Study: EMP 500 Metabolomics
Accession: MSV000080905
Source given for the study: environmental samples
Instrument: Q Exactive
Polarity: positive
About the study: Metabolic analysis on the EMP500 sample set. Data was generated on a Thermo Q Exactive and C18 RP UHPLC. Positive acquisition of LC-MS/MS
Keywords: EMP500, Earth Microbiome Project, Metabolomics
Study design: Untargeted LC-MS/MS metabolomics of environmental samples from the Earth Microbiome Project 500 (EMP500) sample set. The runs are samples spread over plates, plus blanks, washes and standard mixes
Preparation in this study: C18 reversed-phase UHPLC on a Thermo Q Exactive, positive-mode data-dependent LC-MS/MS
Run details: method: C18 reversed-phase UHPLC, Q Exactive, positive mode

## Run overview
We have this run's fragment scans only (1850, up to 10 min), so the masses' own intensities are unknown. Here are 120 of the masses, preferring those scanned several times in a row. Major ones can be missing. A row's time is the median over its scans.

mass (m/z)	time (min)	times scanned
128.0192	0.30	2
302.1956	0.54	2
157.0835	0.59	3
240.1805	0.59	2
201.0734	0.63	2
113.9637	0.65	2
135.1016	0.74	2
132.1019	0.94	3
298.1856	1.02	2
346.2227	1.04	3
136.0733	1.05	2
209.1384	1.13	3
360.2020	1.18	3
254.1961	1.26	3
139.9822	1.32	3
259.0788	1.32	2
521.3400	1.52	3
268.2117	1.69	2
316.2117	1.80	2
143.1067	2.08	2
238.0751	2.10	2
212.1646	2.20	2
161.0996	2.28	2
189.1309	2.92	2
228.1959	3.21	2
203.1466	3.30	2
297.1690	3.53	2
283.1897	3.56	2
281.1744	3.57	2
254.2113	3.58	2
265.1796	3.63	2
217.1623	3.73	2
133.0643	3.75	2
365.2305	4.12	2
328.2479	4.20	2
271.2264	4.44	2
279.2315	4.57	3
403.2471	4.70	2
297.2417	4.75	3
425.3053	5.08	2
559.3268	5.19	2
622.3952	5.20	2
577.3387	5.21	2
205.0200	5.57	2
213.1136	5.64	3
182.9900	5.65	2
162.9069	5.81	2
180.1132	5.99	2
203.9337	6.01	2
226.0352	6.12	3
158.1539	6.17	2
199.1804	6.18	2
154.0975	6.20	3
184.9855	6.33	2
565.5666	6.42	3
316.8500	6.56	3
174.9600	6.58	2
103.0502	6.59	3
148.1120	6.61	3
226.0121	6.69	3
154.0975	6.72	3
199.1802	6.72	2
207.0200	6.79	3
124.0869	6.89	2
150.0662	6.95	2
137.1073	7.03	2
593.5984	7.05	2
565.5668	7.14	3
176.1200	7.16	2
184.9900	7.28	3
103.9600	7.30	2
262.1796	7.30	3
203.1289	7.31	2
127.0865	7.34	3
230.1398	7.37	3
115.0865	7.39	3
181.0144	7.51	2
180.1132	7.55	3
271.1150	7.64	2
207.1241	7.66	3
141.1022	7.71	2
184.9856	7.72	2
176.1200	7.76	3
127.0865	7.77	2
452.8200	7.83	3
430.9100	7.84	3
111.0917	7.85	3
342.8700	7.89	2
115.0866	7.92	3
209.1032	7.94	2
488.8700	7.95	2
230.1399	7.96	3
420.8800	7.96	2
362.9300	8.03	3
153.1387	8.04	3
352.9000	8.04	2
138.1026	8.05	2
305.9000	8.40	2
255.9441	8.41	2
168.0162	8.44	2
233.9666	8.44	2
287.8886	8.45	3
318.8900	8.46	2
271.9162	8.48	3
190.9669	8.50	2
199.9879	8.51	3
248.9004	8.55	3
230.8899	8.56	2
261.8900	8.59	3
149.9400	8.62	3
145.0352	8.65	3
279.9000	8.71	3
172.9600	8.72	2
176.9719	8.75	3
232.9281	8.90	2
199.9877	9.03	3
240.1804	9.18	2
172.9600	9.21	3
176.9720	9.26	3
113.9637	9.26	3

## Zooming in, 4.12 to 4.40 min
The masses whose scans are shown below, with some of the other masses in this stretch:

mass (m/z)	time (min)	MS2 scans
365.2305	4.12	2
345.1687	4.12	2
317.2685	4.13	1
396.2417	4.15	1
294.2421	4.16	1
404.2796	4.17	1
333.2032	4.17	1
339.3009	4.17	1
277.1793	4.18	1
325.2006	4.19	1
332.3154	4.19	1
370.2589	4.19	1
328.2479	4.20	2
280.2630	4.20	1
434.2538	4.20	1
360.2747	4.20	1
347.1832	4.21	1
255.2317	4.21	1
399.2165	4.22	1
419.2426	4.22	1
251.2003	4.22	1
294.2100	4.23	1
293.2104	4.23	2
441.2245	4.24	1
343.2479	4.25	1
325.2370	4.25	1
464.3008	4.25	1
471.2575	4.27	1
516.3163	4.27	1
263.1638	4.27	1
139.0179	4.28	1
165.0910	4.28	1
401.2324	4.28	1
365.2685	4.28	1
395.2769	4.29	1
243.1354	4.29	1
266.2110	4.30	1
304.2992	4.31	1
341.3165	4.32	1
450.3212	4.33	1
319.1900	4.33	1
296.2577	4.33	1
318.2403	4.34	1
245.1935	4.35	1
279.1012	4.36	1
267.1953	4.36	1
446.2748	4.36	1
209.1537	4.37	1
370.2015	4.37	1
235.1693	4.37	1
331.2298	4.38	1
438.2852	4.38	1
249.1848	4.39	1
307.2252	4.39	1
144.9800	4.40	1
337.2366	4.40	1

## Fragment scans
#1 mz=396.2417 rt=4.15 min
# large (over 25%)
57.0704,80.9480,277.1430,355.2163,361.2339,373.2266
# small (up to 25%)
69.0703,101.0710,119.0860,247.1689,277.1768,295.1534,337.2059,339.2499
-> By mass alone: 119.0860 C9H11+, 101.0710 C4H9N2O+, 69.0703 C5H9+, 57.0704 C4H9+.

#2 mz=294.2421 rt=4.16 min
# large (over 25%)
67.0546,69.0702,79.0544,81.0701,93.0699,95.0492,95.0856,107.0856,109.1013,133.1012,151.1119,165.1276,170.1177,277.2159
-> Composition C18H32NO2+; not identified further.
Assigned peaks:
67.0546: C5H7+
69.0702: C5H9+
79.0544: C6H7+
81.0701: C6H9+
93.0699: C7H9+
95.0492: C6H7O+
95.0856: C7H11+
107.0856: C8H11+
109.1013: C8H13+
133.1012: C10H13+
151.1119: C10H15O+
165.1276: C11H17O+
170.1177: C9H16NO2+
277.2159: C18H29O2+ (NH3 lost)

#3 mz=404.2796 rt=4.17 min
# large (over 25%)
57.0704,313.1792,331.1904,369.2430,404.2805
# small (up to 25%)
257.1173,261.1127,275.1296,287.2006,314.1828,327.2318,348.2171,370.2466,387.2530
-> Composition C24H38NO4+; not identified further.
Assigned peaks:
57.0704: C4H9+
261.1127: C15H17O4+
275.1296: C16H19O4+
287.2006: C19H27O2+
327.2318: C22H31O2+ (C2H7NO2 lost)
331.1904: C20H27O4+ (C4H11N lost)
348.2171: C20H30NO4+ (C4H8 lost)
369.2430: C24H33O3+ (H2O + NH3 lost)
387.2530: C24H35O4+ (NH3 lost)
404.2805: C24H38NO4+ (precursor)

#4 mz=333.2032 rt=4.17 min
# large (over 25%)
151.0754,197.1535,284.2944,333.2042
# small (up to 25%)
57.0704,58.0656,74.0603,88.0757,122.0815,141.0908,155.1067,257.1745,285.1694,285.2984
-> Ion C18H30NaO4+, likely [M+Na]+ of C18H30O4; structure open. A better scan would help confirm this.
Assigned peaks:
57.0704: C4H9+
141.0908: C8H13O2+
151.0754: C9H11O2+
155.1067: C9H15O2+
197.1535: C12H21O2+
257.1745: C14H25O4+ (C4H5Na lost)
333.2042: C18H30NaO4+ (precursor)

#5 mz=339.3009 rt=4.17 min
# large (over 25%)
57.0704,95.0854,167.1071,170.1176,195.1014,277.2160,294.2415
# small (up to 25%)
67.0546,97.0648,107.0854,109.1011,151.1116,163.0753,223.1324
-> By mass alone: 109.1011 C8H13+, 107.0854 C8H11+, 95.0854 C7H11+, 67.0546 C5H7+, 57.0704 C4H9+. Formula candidates: C20H39N2O2+ 0.33.

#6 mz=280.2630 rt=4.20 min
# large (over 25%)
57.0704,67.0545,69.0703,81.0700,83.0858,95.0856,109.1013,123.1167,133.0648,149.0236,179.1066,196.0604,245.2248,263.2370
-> Composition C18H34NO+; not identified further. Likely class: Fatty Acyls.
Assigned peaks:
57.0704: C4H9+
67.0545: C5H7+
69.0703: C5H9+
81.0700: C6H9+
83.0858: C6H11+
95.0856: C7H11+
109.1013: C8H13+
123.1167: C9H15+
263.2370: C18H31O+ (NH3 lost)

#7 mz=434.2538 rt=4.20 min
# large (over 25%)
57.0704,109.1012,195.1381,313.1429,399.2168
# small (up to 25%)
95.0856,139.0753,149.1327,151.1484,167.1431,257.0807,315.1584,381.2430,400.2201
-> Ion C24H36NO6+, likely [M+NH4]+ of C24H32O6; structure open.
Assigned peaks:
57.0704: C4H9+
95.0856: C7H11+
109.1012: C8H13+
139.0753: C8H11O2+
149.1327: C11H17+
151.1484: C11H19+
167.1431: C11H19O+
195.1381: C12H19O2+
315.1584: C19H23O4+
399.2168: C24H31O5+ (H2O + NH3 lost)

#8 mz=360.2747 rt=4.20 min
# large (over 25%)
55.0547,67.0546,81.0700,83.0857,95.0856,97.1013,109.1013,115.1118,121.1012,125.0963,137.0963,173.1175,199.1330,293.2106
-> Ion C19H38NO5+, likely [M+NH4]+ of C19H34O5; structure open.
Assigned peaks:
55.0547: C4H7+
67.0546: C5H7+
81.0700: C6H9+
83.0857: C6H11+
95.0856: C7H11+
97.1013: C7H13+
109.1013: C8H13+
115.1118: C7H15O+
121.1012: C9H13+
125.0963: C8H13O+
137.0963: C9H13O+
173.1175: C9H17O3+
199.1330: C11H19O3+
293.2106: C18H29O3+

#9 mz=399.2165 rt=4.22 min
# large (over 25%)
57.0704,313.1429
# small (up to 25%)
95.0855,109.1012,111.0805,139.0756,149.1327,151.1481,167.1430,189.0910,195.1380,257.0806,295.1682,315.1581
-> Comes out with scan 7, and the two masses fit one molecule, C24H32O6, as [M+NH4]+ there and [M+H-H2O]+ here. That would make the ion C24H31O5+.
Assigned peaks:
57.0704: C4H9+
95.0855: C7H11+
109.1012: C8H13+
111.0805: C7H11O+
139.0756: C8H11O2+
149.1327: C11H17+
151.1481: C11H19+
167.1430: C11H19O+
189.0910: C12H13O2+
195.1380: C12H19O2+
257.0806: C15H13O4+
295.1682: C20H23O2+
313.1429: C19H21O4+ (C5H10O lost)
315.1581: C19H23O4+ (C5H8O lost)

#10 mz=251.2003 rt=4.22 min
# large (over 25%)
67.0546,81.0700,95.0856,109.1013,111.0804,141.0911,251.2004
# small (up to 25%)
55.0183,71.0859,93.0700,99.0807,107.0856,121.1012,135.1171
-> Composition C16H27O2+; not identified further.
Assigned peaks:
55.0183: C3H3O+
67.0546: C5H7+
71.0859: C5H11+
81.0700: C6H9+
93.0700: C7H9+
95.0856: C7H11+
99.0807: C6H11O+
107.0856: C8H11+
109.1013: C8H13+
111.0804: C7H11O+
121.1012: C9H13+
135.1171: C10H15+
141.0911: C8H13O2+
251.2004: C16H27O2+ (precursor)

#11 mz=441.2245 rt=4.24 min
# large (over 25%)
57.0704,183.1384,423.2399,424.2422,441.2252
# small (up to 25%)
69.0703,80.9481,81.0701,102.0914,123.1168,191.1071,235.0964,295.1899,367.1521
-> Best ion formula, uncertain: C24H34NaO6+.
Assigned peaks:
57.0704: C4H9+
69.0703: C5H9+
81.0701: C6H9+
123.1168: C9H15+
183.1384: C11H19O2+
191.1071: C12H15O2+
235.0964: C13H15O4+
367.1521: C20H24NaO5+ (C4H10O lost)
441.2252: C24H34NaO6+ (precursor)

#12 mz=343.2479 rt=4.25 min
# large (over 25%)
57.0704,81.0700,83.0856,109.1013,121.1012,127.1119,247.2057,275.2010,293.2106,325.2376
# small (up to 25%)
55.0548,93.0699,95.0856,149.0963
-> Elutes with scan 8, and the two masses fit one molecule, C19H34O5, as [M+NH4]+ there and [M+H]+ here. The ion is then C19H35O5+.
Assigned peaks:
55.0548: C4H7+
57.0704: C4H9+
81.0700: C6H9+
83.0856: C6H11+
93.0699: C7H9+
95.0856: C7H11+
109.1013: C8H13+
121.1012: C9H13+
127.1119: C8H15O+
149.0963: C10H13O+
247.2057: C17H27O+
275.2010: C18H27O2+
293.2106: C18H29O3+
325.2376: C19H33O4+ (H2O lost)

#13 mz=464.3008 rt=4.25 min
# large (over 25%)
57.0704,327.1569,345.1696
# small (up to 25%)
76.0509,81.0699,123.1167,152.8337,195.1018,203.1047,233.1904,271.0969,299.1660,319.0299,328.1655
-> By mass alone: 123.1167 C9H15+, 81.0699 C6H9+, 57.0704 C4H9+.

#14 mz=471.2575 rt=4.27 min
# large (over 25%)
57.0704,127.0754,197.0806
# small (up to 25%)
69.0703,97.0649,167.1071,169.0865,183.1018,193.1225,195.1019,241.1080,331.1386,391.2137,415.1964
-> Losses from the precursor: C4H8 to 415.1964. Formula candidates: C24H39O9+ 0.72. Under C24H39O9+: fragment formulas: 415.1964 C20H31O9+, 391.2137 C22H31O6+, 331.1386 C15H23O8+, 241.1080 C12H17O5+, 197.0806 C10H13O4+, 195.1019 C11H15O3+, 193.1225 C12H17O2+, 183.1018 C10H15O3+, 169.0865 C9H13O3+, 167.1071 C10H15O2+, 127.0754 C7H11O2+, 97.0649 C6H9O+, 69.0703 C5H9+, 57.0704 C4H9+.

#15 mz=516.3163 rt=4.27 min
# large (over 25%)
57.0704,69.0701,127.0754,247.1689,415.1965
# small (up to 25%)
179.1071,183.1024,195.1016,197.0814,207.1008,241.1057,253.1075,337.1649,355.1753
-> Ion C26H46NO9+, likely [M+NH4]+ of C26H42O9; structure open.
Assigned peaks:
57.0704: C4H9+
69.0701: C5H9+
127.0754: C7H11O2+
179.1071: C11H15O2+
183.1024: C10H15O3+
195.1016: C11H15O3+
197.0814: C10H13O4+
207.1008: C12H15O3+
247.1689: C16H23O2+
253.1075: C13H17O5+
355.1753: C18H27O7+
415.1965: C20H31O9+

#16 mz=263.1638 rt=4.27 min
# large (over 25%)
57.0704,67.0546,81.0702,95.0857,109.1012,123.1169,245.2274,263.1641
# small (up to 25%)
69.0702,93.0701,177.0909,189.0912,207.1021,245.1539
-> Composition C16H23O3+; not identified further. A better scan would help confirm this.
Assigned peaks:
57.0704: C4H9+
67.0546: C5H7+
69.0702: C5H9+
81.0702: C6H9+
93.0701: C7H9+
95.0857: C7H11+
109.1012: C8H13+
123.1169: C9H15+
177.0909: C11H13O2+ (C5H10O lost)
189.0912: C12H13O2+ (C4H10O lost)
207.1021: C12H15O3+ (C4H8 lost)
245.1539: C16H21O2+ (H2O lost)
263.1641: C16H23O3+ (precursor)
Possible structures for C16H22O3 [M+H]+ (probability):
5% 4,7-ditert-butyl-5-hydroxy-3H-1-benzofuran-2-one, CC(C)(C)c1cc(O)c(C(C)(C)C)c2c1OC(=O)C2
3% 5,7-ditert-butyl-3-hydroxy-3H-1-benzofuran-2-one, CC(C)(C)c1cc2c(c(C(C)(C)C)c1)OC(=O)C2O
3% comosusol B, C=CC(C)(C)c1cc(O)c(C=CC(C)(C)O)cc1O
89% something else

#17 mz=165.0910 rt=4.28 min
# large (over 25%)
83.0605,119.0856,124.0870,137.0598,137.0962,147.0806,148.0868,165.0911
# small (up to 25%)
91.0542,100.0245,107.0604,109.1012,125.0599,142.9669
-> Ion C10H13O2+, likely [M+H]+ of C10H12O2; structure open.
Assigned peaks:
91.0542: C7H7+ (C3H6O2 lost)
109.1012: C8H13+ (C2O2 lost)
119.0856: C9H11+ (CH2O2 lost)
125.0599: C7H9O2+ (C3H4 lost)
137.0598: C8H9O2+ (C2H4 lost)
137.0962: C9H13O+ (CO lost)
147.0806: C10H11O+ (H2O lost)
165.0911: C10H13O2+ (precursor)
Possible structures for C10H12O2 [M+H]+ (probability):
18% Thymoquinone, CC1=CC(=O)C(C(C)C)=CC1=O
11% 3-methyl-6-propan-2-ylcyclohexa-3,5-diene-1,2-dione, CC1=CC=C(C(C)C)C(=O)C1=O
6% Duroquinone, CC1=C(C)C(=O)C(C)=C(C)C1=O
4% 2-methyl-6-propan-2-ylcyclohexa-2,5-diene-1,4-dione, CC1=CC(=O)C=C(C(C)C)C1=O
4% 2,6-dimethyl-2,3-dihydro-1-benzofuran-4-ol, Cc1cc(O)c2c(c1)OC(C)C2
57% something else

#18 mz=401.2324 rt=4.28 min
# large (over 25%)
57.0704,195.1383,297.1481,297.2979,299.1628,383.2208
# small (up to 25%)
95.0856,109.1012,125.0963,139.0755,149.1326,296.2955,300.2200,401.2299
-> Ion C24H33O5+, likely [M+H]+ of C24H32O5; structure open.
Assigned peaks:
57.0704: C4H9+
95.0856: C7H11+
109.1012: C8H13+
125.0963: C8H13O+
139.0755: C8H11O2+
149.1326: C11H17+
195.1383: C12H19O2+
297.1481: C19H21O3+
299.1628: C19H23O3+
383.2208: C24H31O4+ (H2O lost)
401.2299: C24H33O5+ (precursor)

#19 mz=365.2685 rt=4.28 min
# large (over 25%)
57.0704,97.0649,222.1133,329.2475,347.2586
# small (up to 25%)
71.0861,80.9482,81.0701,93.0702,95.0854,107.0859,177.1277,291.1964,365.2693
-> Composition C22H37O4+; not identified further.
Assigned peaks:
57.0704: C4H9+
71.0861: C5H11+
81.0701: C6H9+
93.0702: C7H9+
95.0854: C7H11+
97.0649: C6H9O+
107.0859: C8H11+
177.1277: C12H17O+
291.1964: C18H27O3+ (C4H10O lost)
329.2475: C22H33O2+ (2 H2O lost)
347.2586: C22H35O3+ (H2O lost)
365.2693: C22H37O4+ (precursor)

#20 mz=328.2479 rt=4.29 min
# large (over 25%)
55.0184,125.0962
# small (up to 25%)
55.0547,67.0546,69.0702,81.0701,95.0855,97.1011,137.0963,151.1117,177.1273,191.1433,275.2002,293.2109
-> Comes out with scan 4, and together they fit one molecule, C18H30O4, as [M+Na]+ there and [M+NH4]+ here. So this ion is probably C18H34NO4+.
Assigned peaks:
55.0184: C3H3O+
55.0547: C4H7+
67.0546: C5H7+
69.0702: C5H9+
81.0701: C6H9+
95.0855: C7H11+
97.1011: C7H13+
125.0962: C8H13O+
137.0963: C9H13O+
151.1117: C10H15O+
177.1273: C12H17O+
275.2002: C18H27O2+ (2 H2O + NH3 lost)
293.2109: C18H29O3+ (H2O + NH3 lost)

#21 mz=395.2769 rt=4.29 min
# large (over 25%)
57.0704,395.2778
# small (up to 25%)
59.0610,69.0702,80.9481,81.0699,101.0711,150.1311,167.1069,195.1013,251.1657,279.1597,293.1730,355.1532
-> Best ion formula, uncertain: C23H39O5+. A better scan would help confirm this.
Assigned peaks:
57.0704: C4H9+
69.0702: C5H9+
81.0699: C6H9+
167.1069: C10H15O2+
195.1013: C11H15O3+
251.1657: C15H23O3+
279.1597: C16H23O4+
395.2778: C23H39O5+ (precursor)

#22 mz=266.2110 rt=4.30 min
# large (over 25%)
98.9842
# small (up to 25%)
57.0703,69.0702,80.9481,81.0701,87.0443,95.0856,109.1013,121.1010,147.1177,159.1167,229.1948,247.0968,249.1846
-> Best ion formula, uncertain: C16H28NO2+. Another ion of the same compound would help confirm this. Some main peaks are unassigned, so the spectrum may be mixed.

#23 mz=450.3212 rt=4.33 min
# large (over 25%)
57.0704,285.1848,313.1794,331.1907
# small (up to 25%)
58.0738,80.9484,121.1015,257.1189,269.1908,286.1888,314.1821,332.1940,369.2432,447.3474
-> Ion C26H44NO5+, likely [M+NH4]+ of C26H40O5; structure open. Some main peaks are unassigned, so the spectrum may be mixed.

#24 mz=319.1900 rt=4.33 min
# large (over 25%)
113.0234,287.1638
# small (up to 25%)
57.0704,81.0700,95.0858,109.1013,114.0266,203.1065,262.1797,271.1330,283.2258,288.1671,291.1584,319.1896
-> Ion C19H27O4+, likely [M+H]+ of C19H26O4; structure open.
Assigned peaks:
57.0704: C4H9+
113.0234: C5H5O3+
271.1330: C17H19O3+
287.1638: C18H23O3+ (CH4O lost)
319.1896: C19H27O4+ (precursor)
Possible structures for C19H26O4 [M+H]+ (probability):
16% COC(=O)C=CC(=O)c1cc(C(C)(C)C)c(O)c(C(C)(C)C)c1 (in silico)
84% something else

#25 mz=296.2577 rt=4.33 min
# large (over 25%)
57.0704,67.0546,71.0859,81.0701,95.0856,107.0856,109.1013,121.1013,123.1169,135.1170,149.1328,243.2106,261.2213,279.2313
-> Composition C18H34NO2+; not identified further.
Assigned peaks:
57.0704: C4H9+
67.0546: C5H7+
71.0859: C5H11+
81.0701: C6H9+
95.0856: C7H11+
107.0856: C8H11+
109.1013: C8H13+
121.1013: C9H13+
123.1169: C9H15+
135.1170: C10H15+
149.1328: C11H17+
243.2106: C18H27+ (2 H2O + NH3 lost)
261.2213: C18H29O+ (H2O + NH3 lost)
279.2313: C18H31O2+ (NH3 lost)

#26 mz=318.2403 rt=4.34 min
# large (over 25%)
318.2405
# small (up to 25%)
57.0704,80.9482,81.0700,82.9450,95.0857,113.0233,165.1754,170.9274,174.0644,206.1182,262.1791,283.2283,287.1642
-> Composition C18H33NNaO2+; not identified further. Another ion of the same compound would help confirm this.
Assigned peaks:
57.0704: C4H9+
81.0700: C6H9+
95.0857: C7H11+
262.1791: C14H25NNaO2+ (C4H8 lost)
318.2405: C18H33NNaO2+ (precursor)

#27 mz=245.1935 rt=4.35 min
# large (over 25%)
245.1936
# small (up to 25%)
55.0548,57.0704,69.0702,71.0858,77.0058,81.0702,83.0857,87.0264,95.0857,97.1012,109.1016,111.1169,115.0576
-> Ion C14H29OS+, likely [M+H]+ of C14H28OS; structure open.
Assigned peaks:
55.0548: C4H7+
57.0704: C4H9+
69.0702: C5H9+
71.0858: C5H11+
77.0058: C2H5OS+
81.0702: C6H9+
83.0857: C6H11+
87.0264: C4H7S+
95.0857: C7H11+
97.1012: C7H13+
109.1016: C8H13+
111.1169: C8H15+
115.0576: C6H11S+
245.1936: C14H29OS+ (precursor)

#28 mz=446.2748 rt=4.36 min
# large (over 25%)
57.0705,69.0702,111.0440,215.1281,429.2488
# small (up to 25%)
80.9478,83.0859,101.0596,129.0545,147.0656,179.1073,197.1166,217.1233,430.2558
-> Composition C22H40NO8+; not identified further.
Assigned peaks:
57.0705: C4H9+
69.0702: C5H9+
83.0859: C6H11+
101.0596: C5H9O2+
111.0440: C6H7O2+
129.0545: C6H9O3+
147.0656: C6H11O4+
179.1073: C11H15O2+
197.1166: C11H17O3+
215.1281: C11H19O4+
217.1233: C14H17O2+
429.2488: C22H37O8+ (NH3 lost)
430.2558: C22H38O8+•

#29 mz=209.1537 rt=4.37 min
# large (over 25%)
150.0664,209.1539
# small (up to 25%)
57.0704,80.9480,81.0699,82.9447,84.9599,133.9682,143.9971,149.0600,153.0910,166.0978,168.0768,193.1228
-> Composition C13H21O2+; not identified further. A better scan would help confirm this.

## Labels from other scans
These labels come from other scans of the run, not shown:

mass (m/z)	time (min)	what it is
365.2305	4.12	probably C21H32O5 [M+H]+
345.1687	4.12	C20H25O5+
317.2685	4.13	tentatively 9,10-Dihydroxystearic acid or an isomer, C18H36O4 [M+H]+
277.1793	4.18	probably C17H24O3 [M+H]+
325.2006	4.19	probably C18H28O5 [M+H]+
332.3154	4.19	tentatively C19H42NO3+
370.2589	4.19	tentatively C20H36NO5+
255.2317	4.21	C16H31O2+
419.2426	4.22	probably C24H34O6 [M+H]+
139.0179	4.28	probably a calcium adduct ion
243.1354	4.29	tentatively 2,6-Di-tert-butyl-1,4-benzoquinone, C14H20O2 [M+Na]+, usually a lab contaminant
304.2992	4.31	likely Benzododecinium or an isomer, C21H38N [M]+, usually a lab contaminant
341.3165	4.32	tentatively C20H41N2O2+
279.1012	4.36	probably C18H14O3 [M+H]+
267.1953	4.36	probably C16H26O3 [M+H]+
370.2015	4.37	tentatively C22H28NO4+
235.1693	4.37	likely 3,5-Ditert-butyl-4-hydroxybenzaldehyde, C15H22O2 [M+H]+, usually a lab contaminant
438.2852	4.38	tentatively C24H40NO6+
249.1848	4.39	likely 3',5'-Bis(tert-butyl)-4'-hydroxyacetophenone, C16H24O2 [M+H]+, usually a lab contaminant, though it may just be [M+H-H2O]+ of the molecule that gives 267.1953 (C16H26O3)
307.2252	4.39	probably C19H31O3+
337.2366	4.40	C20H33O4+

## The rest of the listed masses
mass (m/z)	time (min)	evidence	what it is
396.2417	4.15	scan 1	not assigned
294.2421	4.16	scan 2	C18H32NO2+
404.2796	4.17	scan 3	C24H38NO4+
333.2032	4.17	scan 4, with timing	probably [M+Na]+ of the molecule that gives 328.2479 (C18H30O4)
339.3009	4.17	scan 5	not assigned
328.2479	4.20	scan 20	probably C18H30O4 [M+NH4]+
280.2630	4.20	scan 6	C18H34NO+
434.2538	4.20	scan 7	probably C24H32O6 [M+NH4]+
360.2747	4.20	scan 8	probably C19H34O5 [M+NH4]+
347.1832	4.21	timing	probably [M+Na]+ of the molecule that gives 325.2006 (C18H28O5)
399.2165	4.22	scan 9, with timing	probably [M+H-H2O]+ of the molecule that gives 434.2538 (C24H32O6)
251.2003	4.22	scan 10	C16H27O2+
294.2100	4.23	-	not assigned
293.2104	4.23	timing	probably [M+H-H2O]+ of the molecule that gives 328.2479 (C18H30O4)
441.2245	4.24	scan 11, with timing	probably [M+Na]+ of the molecule that gives 419.2426 (C24H34O6)
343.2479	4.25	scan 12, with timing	probably [M+H]+ of the molecule that gives 360.2747 (C19H34O5)
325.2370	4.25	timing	probably [M+H-H2O]+ of the molecule that gives 360.2747 (C19H34O5)
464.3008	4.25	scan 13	not assigned
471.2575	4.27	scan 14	not assigned
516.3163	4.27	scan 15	probably C26H42O9 [M+NH4]+
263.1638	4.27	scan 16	probably C16H23O3+
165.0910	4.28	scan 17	probably C10H12O2 [M+H]+
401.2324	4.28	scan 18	probably C24H32O5 [M+H]+
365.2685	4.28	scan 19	C22H37O4+
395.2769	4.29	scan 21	tentatively C23H39O5+
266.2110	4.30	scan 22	tentatively C16H28NO2+ (the spectrum may be mixed)
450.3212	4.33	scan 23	probably C26H40O5 [M+NH4]+ (the spectrum may be mixed)
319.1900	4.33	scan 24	probably C19H26O4 [M+H]+
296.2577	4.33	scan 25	C18H34NO2+
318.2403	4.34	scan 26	probably C18H33NNaO2+
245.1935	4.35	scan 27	probably C14H28OS [M+H]+
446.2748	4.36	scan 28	C22H40NO8+
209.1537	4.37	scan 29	probably C13H21O2+
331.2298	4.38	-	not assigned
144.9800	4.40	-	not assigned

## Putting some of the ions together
- At 4.19 min, 2 masses probably come from one molecule, C18H28O5: 325.2006 [M+H]+ and 347.1832 [M+Na]+.
- At 4.20 min, 3 masses probably come from one molecule, C18H30O4: 328.2479 [M+NH4]+, 333.2032 [M+Na]+ and 293.2104 [M+H-H2O]+.
- At 4.20 min, 2 masses probably come from one molecule, C24H32O6: 434.2538 [M+NH4]+ and 399.2165 [M+H-H2O]+.
- At 4.20 min, 3 masses probably come from one molecule, C19H34O5: 360.2747 [M+NH4]+, 343.2479 [M+H]+ and 325.2370 [M+H-H2O]+.
- At 4.22 min, 2 masses probably come from one molecule, C24H34O6: 419.2426 [M+H]+ and 441.2245 [M+Na]+.